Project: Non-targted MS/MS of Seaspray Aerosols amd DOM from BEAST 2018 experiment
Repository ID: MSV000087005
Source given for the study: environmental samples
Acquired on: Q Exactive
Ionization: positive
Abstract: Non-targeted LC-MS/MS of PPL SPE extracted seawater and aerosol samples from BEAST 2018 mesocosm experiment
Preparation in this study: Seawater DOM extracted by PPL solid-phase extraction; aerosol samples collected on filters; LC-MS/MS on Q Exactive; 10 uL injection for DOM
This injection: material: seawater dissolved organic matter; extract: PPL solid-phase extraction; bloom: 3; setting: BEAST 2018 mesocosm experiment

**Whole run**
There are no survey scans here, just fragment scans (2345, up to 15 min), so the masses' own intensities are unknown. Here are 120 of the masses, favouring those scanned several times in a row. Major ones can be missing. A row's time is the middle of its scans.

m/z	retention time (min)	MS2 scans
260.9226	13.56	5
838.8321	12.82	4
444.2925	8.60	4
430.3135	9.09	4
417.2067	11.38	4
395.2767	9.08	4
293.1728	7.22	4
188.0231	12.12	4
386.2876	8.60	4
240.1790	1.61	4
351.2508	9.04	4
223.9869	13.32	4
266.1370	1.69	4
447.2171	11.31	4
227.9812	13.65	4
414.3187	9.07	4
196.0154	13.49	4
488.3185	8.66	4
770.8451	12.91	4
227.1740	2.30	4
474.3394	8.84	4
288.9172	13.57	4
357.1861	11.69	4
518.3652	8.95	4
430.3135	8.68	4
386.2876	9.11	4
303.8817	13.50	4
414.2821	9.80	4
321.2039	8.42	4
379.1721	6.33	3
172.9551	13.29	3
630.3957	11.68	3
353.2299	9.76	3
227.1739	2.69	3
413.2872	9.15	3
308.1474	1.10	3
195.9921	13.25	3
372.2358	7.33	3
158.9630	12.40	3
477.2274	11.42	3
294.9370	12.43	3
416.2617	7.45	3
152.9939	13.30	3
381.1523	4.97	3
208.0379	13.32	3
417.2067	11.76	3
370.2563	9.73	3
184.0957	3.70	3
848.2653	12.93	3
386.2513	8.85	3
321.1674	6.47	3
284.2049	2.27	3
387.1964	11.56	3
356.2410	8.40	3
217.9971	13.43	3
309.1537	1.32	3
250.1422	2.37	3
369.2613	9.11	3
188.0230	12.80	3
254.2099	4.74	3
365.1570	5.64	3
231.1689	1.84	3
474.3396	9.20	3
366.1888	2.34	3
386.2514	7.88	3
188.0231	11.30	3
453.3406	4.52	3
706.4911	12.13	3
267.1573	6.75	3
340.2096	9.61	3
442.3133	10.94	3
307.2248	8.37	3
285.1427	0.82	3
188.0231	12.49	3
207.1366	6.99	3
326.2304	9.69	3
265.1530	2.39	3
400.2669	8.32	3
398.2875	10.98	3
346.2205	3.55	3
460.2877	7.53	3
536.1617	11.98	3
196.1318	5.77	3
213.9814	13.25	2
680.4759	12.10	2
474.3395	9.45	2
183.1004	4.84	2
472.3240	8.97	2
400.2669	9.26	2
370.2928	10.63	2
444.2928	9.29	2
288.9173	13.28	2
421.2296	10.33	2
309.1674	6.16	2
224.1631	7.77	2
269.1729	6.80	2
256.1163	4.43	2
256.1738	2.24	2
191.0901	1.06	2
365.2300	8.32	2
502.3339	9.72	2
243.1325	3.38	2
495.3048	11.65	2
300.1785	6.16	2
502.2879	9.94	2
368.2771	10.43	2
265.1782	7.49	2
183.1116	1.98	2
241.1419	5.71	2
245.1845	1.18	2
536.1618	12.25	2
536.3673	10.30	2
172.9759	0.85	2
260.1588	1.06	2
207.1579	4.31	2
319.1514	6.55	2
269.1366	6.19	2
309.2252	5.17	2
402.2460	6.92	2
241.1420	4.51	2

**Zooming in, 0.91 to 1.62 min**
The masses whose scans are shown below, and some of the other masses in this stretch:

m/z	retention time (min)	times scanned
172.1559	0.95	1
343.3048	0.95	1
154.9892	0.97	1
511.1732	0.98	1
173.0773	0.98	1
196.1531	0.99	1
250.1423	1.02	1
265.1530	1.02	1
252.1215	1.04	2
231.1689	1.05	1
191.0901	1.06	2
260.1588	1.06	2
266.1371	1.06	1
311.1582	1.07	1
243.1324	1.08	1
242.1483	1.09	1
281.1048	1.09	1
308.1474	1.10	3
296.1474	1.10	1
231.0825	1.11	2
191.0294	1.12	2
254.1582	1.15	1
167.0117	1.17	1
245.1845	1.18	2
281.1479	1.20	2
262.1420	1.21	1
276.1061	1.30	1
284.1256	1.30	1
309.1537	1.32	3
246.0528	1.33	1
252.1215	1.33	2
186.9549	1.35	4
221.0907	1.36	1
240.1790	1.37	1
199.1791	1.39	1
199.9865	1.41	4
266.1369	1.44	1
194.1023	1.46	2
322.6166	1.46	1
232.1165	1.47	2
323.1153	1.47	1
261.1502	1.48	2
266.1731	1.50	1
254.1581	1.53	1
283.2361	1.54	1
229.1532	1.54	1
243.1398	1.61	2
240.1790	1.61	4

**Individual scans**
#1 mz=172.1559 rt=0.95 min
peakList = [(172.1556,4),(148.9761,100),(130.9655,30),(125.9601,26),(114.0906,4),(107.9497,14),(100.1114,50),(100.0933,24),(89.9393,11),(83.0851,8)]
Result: Fragments with one fitting formula: 100.1114 C6H14N+.

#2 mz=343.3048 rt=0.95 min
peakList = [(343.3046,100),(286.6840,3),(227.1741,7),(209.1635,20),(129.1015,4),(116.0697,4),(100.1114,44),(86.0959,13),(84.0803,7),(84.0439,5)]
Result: [M+H]+ of C18H38N4O2; best candidate, uncertain: N,N'-bis(6-aminohexyl)hexanediamide, NCCCCCCNC(=O)CCCCC(=O)NCCCCCCN. A better scan would help confirm this.
Structure candidates for C18H38N4O2 [M+H]+, most likely first:
  N,N'-bis(6-aminohexyl)hexanediamide, NCCCCCCNC(=O)CCCCC(=O)NCCCCCCN, p=0.53
  other, p=0.47
Peak assignments:
  84.0439 = C4H6NO+
  84.0803 = C5H10N+
  86.0959 = C5H12N+
  100.1114 = C6H14N+
  116.0697 = C5H10NO2+
  129.1015 = C6H13N2O+
  227.1741 = C12H23N2O2+
  343.3046 = C18H39N4O2+ precursor

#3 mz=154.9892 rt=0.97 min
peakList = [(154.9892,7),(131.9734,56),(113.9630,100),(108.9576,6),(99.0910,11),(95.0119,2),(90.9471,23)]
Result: Reads as inorganic or metal-containing ion.

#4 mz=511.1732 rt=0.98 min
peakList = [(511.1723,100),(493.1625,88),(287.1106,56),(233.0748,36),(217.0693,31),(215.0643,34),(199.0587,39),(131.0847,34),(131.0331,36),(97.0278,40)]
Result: Neutral losses: H2O to 493.1625. Formula candidates: C19H31N2O14+ 0.84. Assuming C19H31N2O14+: fragments: 493.1625 C19H29N2O13+, 287.1106 C13H19O7+, 233.0748 C8H13N2O6+, 217.0693 C9H13O6+, 215.0643 C8H11N2O5+, 199.0587 C9H11O5+, 131.0847 C10H11+, 131.0331 C5H7O4+, 97.0278 C5H5O2+.

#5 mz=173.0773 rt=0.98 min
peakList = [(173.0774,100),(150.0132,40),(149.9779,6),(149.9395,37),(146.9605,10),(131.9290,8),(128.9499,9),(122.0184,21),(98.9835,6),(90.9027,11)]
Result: Ion formula probably C6H14NaO4+. This ion alone may not settle the call. Some main peaks are unassigned, so the spectrum may be mixed.

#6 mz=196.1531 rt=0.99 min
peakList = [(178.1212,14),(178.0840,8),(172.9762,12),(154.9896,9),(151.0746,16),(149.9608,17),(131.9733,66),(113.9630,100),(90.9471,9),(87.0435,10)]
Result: Ion formula probably C8H22NO4+. The call may need more than this one scan.

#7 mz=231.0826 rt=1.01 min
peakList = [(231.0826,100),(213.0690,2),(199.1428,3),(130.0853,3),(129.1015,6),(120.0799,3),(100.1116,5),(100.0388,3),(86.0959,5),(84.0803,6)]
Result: Reads as inorganic or metal-containing ion. A better scan would help confirm this.

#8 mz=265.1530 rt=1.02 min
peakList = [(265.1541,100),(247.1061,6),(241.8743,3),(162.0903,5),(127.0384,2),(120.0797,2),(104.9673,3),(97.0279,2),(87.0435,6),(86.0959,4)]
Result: Ion formula probably C14H21N2O3+.
Structure candidates for C14H20N2O3 [M+H]+, most likely first:
  Propacetamol, CCN(CC)CC(=O)Oc1ccc(NC(C)=O)cc1, p=0.10
  other, p=0.90
Peak assignments:
  86.0959 = C5H12N+
  87.0435 = C4H7O2+
  97.0279 = C5H5O2+
  120.0797 = C8H10N+
  127.0384 = C6H7O3+
  162.0903 = C10H12NO+
  265.1541 = C14H21N2O3+ precursor

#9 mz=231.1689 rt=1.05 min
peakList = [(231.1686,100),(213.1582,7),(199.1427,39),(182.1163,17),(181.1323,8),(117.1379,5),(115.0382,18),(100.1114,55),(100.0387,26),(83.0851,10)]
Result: [M+H]+ of C11H22N2O3; best candidate, uncertain: methyl 4-(6-aminohexylamino)-4-oxobutanoate, COC(=O)CCC(=O)NCCCCCCN. Likely class: Fatty Acyls.
Structure candidates for C11H22N2O3 [M+H]+, most likely first:
  methyl 4-(6-aminohexylamino)-4-oxobutanoate, COC(=O)CCC(=O)NCCCCCCN, p=0.56
  5-(6-aminohexylamino)-5-oxopentanoic acid, NCCCCCCNC(=O)CCCC(=O)O, p=0.06
  other, p=0.38
Peak assignments:
  83.0851 = C6H11+
  100.0387 = C4H6NO2+
  100.1114 = C6H14N+
  115.0382 = C5H7O3+
  117.1379 = C6H17N2+
  181.1323 = C10H17N2O+
  182.1163 = C10H16NO2+
  199.1427 = C10H19N2O2+ (CH4O lost)
  213.1582 = C11H21N2O2+ (H2O lost)
  231.1686 = C11H23N2O3+ precursor

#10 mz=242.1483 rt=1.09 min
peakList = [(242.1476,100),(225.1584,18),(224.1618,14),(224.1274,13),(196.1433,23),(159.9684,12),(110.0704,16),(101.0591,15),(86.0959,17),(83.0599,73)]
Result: Ion formula C11H20N3O3+; adduct and structure open. This ion alone may not settle the call.
Peak assignments:
  83.0599 = C4H7N2+
  86.0959 = C5H12N+
  101.0591 = C5H9O2+
  110.0704 = C5H8N3+
  196.1433 = C10H18N3O+ (CH2O2 lost)
  242.1476 = C11H20N3O3+ precursor

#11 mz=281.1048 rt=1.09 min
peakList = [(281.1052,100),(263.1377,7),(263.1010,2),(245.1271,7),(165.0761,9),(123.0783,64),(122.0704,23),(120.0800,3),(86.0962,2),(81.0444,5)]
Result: [M+H]+ of C12H16N4O2S; best candidate, uncertain: Cc1ncc(Cn2c(C)c(CCO)sc2=O)c(N)n1.
Structure candidates for C12H16N4O2S [M+H]+, most likely first:
  Cc1ncc(Cn2c(C)c(CCO)sc2=O)c(N)n1, p=0.64
  other, p=0.36
Peak assignments:
  81.0444 = C4H5N2+
  120.0800 = C8H10N+
  122.0704 = C6H8N3+
  123.0783 = C6H9N3+•
  165.0761 = C7H9N4O+
  281.1052 = C12H17N4O2S+ precursor

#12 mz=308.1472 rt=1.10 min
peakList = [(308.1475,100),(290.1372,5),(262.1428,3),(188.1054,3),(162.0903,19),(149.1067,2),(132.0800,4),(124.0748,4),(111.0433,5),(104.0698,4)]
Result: Ion formula C16H22NO5+; adduct and structure open.
Peak assignments:
  104.0698 = C4H10NO2+
  111.0433 = C6H7O2+
  124.0748 = C7H10NO+
  132.0800 = C9H10N+
  162.0903 = C10H12NO+
  188.1054 = C12H14NO+
  262.1428 = C15H20NO3+ (CH2O2 lost)
  290.1372 = C16H20NO4+ (H2O lost)
  308.1475 = C16H22NO5+ precursor

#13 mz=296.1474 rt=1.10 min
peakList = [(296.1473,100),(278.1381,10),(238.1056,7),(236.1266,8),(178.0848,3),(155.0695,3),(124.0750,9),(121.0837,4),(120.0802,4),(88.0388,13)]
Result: Ion formula C15H22NO5+; adduct and structure open.
Peak assignments:
  88.0388 = C3H6NO2+
  120.0802 = C8H10N+
  124.0750 = C7H10NO+
  155.0695 = C8H11O3+
  178.0848 = C10H12NO2+
  236.1266 = C13H18NO3+ (C2H4O2 lost)
  238.1056 = C12H16NO4+ (C3H6O lost)
  296.1473 = C15H22NO5+ precursor

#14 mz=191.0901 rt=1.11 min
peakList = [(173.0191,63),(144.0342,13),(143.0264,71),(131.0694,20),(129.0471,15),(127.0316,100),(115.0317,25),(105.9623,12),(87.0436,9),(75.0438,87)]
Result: Ion formula probably C8H15O5+. Some main peaks are unassigned, so the spectrum may be mixed.

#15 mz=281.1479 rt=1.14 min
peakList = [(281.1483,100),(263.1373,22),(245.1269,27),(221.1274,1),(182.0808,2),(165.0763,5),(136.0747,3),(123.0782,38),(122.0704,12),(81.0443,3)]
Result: Ion formula C14H21N2O4+; adduct and structure open.

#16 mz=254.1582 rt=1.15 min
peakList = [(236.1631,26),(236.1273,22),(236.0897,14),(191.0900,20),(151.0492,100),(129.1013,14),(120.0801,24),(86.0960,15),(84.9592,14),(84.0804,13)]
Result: Ion formula C10H24NO6+; adduct and structure open. A better scan would help confirm this.

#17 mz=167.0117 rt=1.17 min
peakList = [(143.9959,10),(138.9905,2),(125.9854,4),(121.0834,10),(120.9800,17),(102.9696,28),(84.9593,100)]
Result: Reads as inorganic or metal-containing ion.

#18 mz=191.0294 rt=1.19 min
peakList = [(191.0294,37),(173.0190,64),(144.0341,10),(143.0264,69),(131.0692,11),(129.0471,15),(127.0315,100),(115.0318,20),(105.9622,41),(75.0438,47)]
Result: C6H11N2OS2+; most likely C6H10N2OS2 as [M+H]+. No structure assigned.
Peak assignments:
  115.0318 = C4H7N2S+ (C2H4OS lost)
  127.0315 = C5H7N2S+ (CH4OS lost)
  129.0471 = C5H9N2S+ (CH2OS lost)
  143.0264 = C5H7N2OS+ (CH4S lost)
  173.0190 = C6H9N2S2+ (H2O lost)
  191.0294 = C6H11N2OS2+ precursor

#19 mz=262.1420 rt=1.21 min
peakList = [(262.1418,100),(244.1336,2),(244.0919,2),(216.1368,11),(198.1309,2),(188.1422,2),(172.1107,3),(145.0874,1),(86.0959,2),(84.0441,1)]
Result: C15H20NO3+; most likely C15H19NO3 as [M+H]+. No structure assigned.
Peak assignments:
  84.0441 = C4H6NO+
  86.0959 = C5H12N+
  145.0874 = C10H11N+•
  172.1107 = C12H14N+ (C3H6O3 lost)
  188.1422 = C13H18N+ (C2H2O3 lost)
  216.1368 = C14H18NO+ (CH2O2 lost)
  262.1418 = C15H20NO3+ precursor

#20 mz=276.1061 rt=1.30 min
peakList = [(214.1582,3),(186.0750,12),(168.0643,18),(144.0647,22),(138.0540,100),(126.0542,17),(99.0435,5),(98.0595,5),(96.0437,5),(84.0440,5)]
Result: Ion formula C11H18NO7+; adduct and structure open. Likely class: Organooxygen compounds.
Peak assignments:
  84.0440 = C4H6NO+
  96.0437 = C5H6NO+
  98.0595 = C5H8NO+
  99.0435 = C5H7O2+
  126.0542 = C6H8NO2+
  138.0540 = C7H8NO2+
  144.0647 = C6H10NO3+
  168.0643 = C8H10NO3+
  186.0750 = C8H12NO4+ (C3H6O3 lost)

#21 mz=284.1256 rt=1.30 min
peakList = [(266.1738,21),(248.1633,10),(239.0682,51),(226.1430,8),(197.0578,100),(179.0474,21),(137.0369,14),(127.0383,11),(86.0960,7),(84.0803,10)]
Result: Neutral losses: C2H7N to 239.0682. Fragments with one fitting formula: 127.0383 C6H7O3+, 86.0960 C5H12N+, 84.0803 C5H10N+. Formula candidates: C9H22N3O5S+ 0.23.

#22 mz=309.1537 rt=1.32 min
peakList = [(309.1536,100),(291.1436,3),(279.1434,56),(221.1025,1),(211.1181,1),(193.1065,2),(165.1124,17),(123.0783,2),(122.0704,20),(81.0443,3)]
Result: Ion formula probably C14H21N4O4+.
Peak assignments:
  81.0443 = C4H5N2+
  122.0704 = C6H8N3+
  165.1124 = C8H13N4+
  279.1434 = C13H19N4O3+ (CH2O lost)
  291.1436 = C14H19N4O3+ (H2O lost)
  309.1536 = C14H21N4O4+ precursor

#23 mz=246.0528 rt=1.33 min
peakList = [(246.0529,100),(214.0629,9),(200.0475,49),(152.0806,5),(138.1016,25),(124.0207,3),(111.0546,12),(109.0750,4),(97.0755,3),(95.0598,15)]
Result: Formula only (level 4): C8H11N3O4S, [M+H]+.
Peak assignments:
  95.0598 = C5H7N2+
  97.0755 = C5H9N2+
  109.0750 = C6H9N2+
  111.0546 = C5H7N2O+
  124.0207 = C6H6NS+
  138.1016 = C7H12N3+
  152.0806 = C7H10N3O+ (CH2O3S lost)
  200.0475 = C7H10N3O2S+ (CH2O2 lost)
  246.0529 = C8H12N3O4S+ precursor

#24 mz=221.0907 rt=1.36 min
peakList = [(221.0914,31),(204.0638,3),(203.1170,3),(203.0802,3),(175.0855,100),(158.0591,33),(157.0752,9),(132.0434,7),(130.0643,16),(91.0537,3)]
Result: [M+H]+ of C11H12N2O3; best candidate, uncertain: Oxindolylalanine, NC(CC1C(=O)Nc2ccccc21)C(=O)O. Likely class: Indoles and derivatives.
Structure candidates for C11H12N2O3 [M+H]+, most likely first:
  Oxindolylalanine, NC(CC1C(=O)Nc2ccccc21)C(=O)O, p=0.64
  O=C(O)C1CC2c3ccccc3NOC2N1, p=0.04
  2-(3-amino-2-oxo-3,4-dihydro-1H-quinolin-4-yl)acetic acid, NC1C(=O)Nc2ccccc2C1CC(=O)O, p=0.04
  O=C(O)C1CC2(O)c3ccccc3NC2N1, p=0.03
  other, p=0.25
Peak assignments:
  130.0643 = C9H8N+ (C2H5NO3 lost)
  132.0434 = C8H6NO+ (C3H7NO2 lost)
  157.0752 = C10H9N2+ (CH2O2 + H2O lost)
  158.0591 = C10H8NO+ (CH5NO2 lost)
  175.0855 = C10H11N2O+ (CH2O2 lost)
  221.0914 = C11H13N2O3+ precursor

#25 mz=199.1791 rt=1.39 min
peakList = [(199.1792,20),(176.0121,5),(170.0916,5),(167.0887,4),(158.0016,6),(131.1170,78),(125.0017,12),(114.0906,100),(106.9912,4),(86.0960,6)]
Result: C11H23N2O+; most likely C11H22N2O as [M+H]+. No structure assigned.
Structure candidates for C11H22N2O [M+H]+, most likely first:
  CC(=O)NCCCCNC1CCCC1, p=0.16
  other, p=0.84
Peak assignments:
  86.0960 = C5H12N+
  114.0906 = C6H12NO+ (C5H11N lost)
  131.1170 = C6H15N2O+ (C5H8 lost)
  199.1792 = C11H23N2O+ precursor

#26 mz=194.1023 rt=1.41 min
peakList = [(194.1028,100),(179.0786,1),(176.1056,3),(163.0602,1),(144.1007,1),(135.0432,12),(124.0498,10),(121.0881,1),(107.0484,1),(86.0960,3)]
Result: C8H12N5O+; most likely C8H11N5O as [M+H]+. No structure assigned.

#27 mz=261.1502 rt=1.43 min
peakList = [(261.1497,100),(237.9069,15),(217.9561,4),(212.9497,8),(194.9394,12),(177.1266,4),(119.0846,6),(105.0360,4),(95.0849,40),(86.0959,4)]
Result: Fragments with one fitting formula: 95.0849 C7H11+.

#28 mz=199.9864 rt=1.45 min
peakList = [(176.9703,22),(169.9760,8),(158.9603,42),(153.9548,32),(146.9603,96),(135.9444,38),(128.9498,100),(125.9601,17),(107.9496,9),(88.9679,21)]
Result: Reads as inorganic or metal-containing ion.

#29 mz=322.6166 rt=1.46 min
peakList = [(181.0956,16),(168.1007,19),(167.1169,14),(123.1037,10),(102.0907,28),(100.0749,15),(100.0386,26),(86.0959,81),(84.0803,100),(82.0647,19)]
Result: Fragments with one fitting formula: 102.0907 C5H12NO+, 100.0749 C5H10NO+, 100.0386 C4H6NO2+, 86.0959 C5H12N+, 84.0803 C5H10N+, 82.0647 C5H8N+.

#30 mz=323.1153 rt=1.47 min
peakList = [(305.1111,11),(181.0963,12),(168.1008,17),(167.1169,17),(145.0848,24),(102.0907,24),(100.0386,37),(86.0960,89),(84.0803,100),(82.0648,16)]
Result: Fragments with one fitting formula: 168.1008 C9H14NO2+, 167.1169 C9H15N2O+, 145.0848 C7H13O3+, 102.0907 C5H12NO+, 100.0386 C4H6NO2+, 86.0960 C5H12N+, 84.0803 C5H10N+, 82.0648 C5H8N+. Formula candidates: C14H19N4O3S+ 0.46.

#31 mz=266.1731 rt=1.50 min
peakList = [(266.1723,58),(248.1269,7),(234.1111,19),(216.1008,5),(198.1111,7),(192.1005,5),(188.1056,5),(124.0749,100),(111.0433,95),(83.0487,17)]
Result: Ion formula C15H24NO3+; adduct and structure open.
Peak assignments:
  83.0487 = C5H7O+
  111.0433 = C6H7O2+
  124.0749 = C7H10NO+
  188.1056 = C12H14NO+
  192.1005 = C11H14NO2+ (C4H10O lost)
  198.1111 = C10H16NO3+ (C5H8 lost)
  266.1723 = C15H24NO3+ precursor

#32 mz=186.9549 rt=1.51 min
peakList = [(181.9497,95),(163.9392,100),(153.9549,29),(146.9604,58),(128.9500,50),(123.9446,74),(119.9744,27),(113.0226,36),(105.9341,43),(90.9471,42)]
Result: Reads as inorganic or metal-containing ion.

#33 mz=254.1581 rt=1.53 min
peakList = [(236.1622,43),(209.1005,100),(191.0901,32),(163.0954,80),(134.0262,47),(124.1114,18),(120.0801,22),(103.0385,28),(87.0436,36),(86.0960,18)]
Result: Ion formula C10H24NO6+; adduct and structure open.
Peak assignments:
  87.0436 = C4H7O2+
  103.0385 = C4H7O3+
  163.0954 = C7H15O4+ (C3H9NO2 lost)
  191.0901 = C8H15O5+
  209.1005 = C8H17O6+ (C2H7N lost)

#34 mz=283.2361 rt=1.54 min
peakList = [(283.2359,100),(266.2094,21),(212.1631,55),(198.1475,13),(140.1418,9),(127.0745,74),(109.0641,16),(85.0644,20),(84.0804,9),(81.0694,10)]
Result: Ion formula probably C16H31N2O2+.
Peak assignments:
  81.0694 = C6H9+
  84.0804 = C5H10N+
  85.0644 = C5H9O+
  109.0641 = C7H9O+
  127.0745 = C7H11O2+
  140.1418 = C9H18N+
  198.1475 = C11H20NO2+ (C5H11N lost)
  212.1631 = C12H22NO2+ (C4H9N lost)
  266.2094 = C16H28NO2+ (NH3 lost)
  283.2359 = C16H31N2O2+ precursor

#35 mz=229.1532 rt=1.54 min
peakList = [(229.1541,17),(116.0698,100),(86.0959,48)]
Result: Tentatively H-Ile-Pro-OH, CCC(C)C(N)C(=O)N1CCCC1C(=O)O or a related isomer (C11H20N2O3, [M+H]+). Likely class: Carboxylic acids and derivatives.
Structure candidates for C11H20N2O3 [M+H]+, most likely first:
  H-Ile-Pro-OH, CCC(C)C(N)C(=O)N1CCCC1C(=O)O, p=0.18
  Leucylproline, CC(C)CC(N)C(=O)N1CCCC1C(=O)O, p=0.14
  other, p=0.68
Peak assignments:
  86.0959 = C5H12N+
  116.0698 = C5H10NO2+
  229.1541 = C11H21N2O3+ precursor

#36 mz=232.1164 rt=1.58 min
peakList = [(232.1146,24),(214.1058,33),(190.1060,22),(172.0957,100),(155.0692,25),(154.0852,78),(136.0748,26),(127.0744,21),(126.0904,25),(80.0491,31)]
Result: C10H18NO5+; most likely C10H17NO5 as [M+H]+. No structure assigned.
Peak assignments:
  80.0491 = C5H6N+
  126.0904 = C7H12NO+
  127.0744 = C7H11O2+
  136.0748 = C8H10NO+
  154.0852 = C8H12NO2+ (C2H6O3 lost)
  155.0692 = C8H11O3+ (C2H7NO2 lost)
  172.0957 = C8H14NO3+ (C2H4O2 lost)
  190.1060 = C8H16NO4+ (C2H2O lost)
  214.1058 = C10H16NO4+ (H2O lost)
  232.1146 = C10H18NO5+ precursor

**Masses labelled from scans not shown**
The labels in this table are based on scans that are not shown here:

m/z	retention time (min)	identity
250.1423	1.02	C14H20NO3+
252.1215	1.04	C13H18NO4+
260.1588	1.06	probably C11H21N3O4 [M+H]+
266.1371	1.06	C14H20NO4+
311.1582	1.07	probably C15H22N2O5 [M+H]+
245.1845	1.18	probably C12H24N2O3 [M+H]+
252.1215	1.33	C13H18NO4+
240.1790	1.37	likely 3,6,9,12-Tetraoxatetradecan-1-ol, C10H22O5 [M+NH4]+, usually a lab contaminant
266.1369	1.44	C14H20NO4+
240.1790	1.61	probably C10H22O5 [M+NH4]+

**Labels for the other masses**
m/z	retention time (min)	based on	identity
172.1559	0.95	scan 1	unlabelled
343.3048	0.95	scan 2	tentatively N,N'-bis(6-aminohexyl)hexanediamide, C18H38N4O2 [M+H]+, usually a lab contaminant
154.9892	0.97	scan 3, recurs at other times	probably an inorganic or metal-containing ion (perhaps background, or a peak's tail)
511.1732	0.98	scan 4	unlabelled
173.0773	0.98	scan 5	tentatively C6H14NaO4+ (the spectrum may be mixed)
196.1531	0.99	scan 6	tentatively C8H22NO4+
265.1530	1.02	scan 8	tentatively C14H21N2O3+
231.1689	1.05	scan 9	tentatively methyl 4-(6-aminohexylamino)-4-oxobutanoate, C11H22N2O3 [M+H]+, usually a lab contaminant
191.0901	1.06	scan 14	tentatively C8H15O5+ (the spectrum may be mixed)
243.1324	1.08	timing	probably [M+H-NH3]+ of the molecule that gives 260.1588 (C11H21N3O4)
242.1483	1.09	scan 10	probably C11H20N3O3+
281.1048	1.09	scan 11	tentatively Cc1ncc(Cn2c(C)c(CCO)sc2=O)c(N)n1, C12H16N4O2S [M+H]+
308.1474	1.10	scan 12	C16H22NO5+
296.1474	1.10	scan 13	C15H22NO5+
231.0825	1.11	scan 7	probably an inorganic or metal-containing ion
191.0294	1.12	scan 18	probably C6H10N2OS2 [M+H]+
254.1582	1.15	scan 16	probably C10H24NO6+
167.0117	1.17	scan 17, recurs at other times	probably an inorganic or metal-containing ion (perhaps background, or a peak's tail)
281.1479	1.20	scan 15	probably C14H21N2O4+
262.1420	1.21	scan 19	probably C15H19NO3 [M+H]+
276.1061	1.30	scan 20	C11H18NO7+
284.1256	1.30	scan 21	unlabelled
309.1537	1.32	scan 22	tentatively C14H21N4O4+
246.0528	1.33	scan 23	probably C8H11N3O4S [M+H]+
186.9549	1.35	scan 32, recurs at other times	probably an inorganic or metal-containing ion (perhaps background, or a peak's tail)
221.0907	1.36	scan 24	tentatively Oxindolylalanine, C11H12N2O3 [M+H]+
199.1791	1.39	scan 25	probably C11H22N2O [M+H]+
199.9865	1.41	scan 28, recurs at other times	probably an inorganic or metal-containing ion (perhaps background, or a peak's tail)
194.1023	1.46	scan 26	probably C8H11N5O [M+H]+
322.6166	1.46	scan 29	unlabelled
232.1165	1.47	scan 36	probably C10H17NO5 [M+H]+
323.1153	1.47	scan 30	unlabelled
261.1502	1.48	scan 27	unlabelled
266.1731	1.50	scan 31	C15H24NO3+
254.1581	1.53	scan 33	C10H24NO6+
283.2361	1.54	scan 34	tentatively C16H31N2O2+
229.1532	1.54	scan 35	tentatively H-Ile-Pro-OH or an isomer, C11H20N2O3 [M+H]+
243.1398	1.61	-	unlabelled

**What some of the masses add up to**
- At 1.06 min, 2 masses probably come from one molecule, C11H21N3O4: 260.1588 [M+H]+ and 243.1324 [M+H-NH3]+.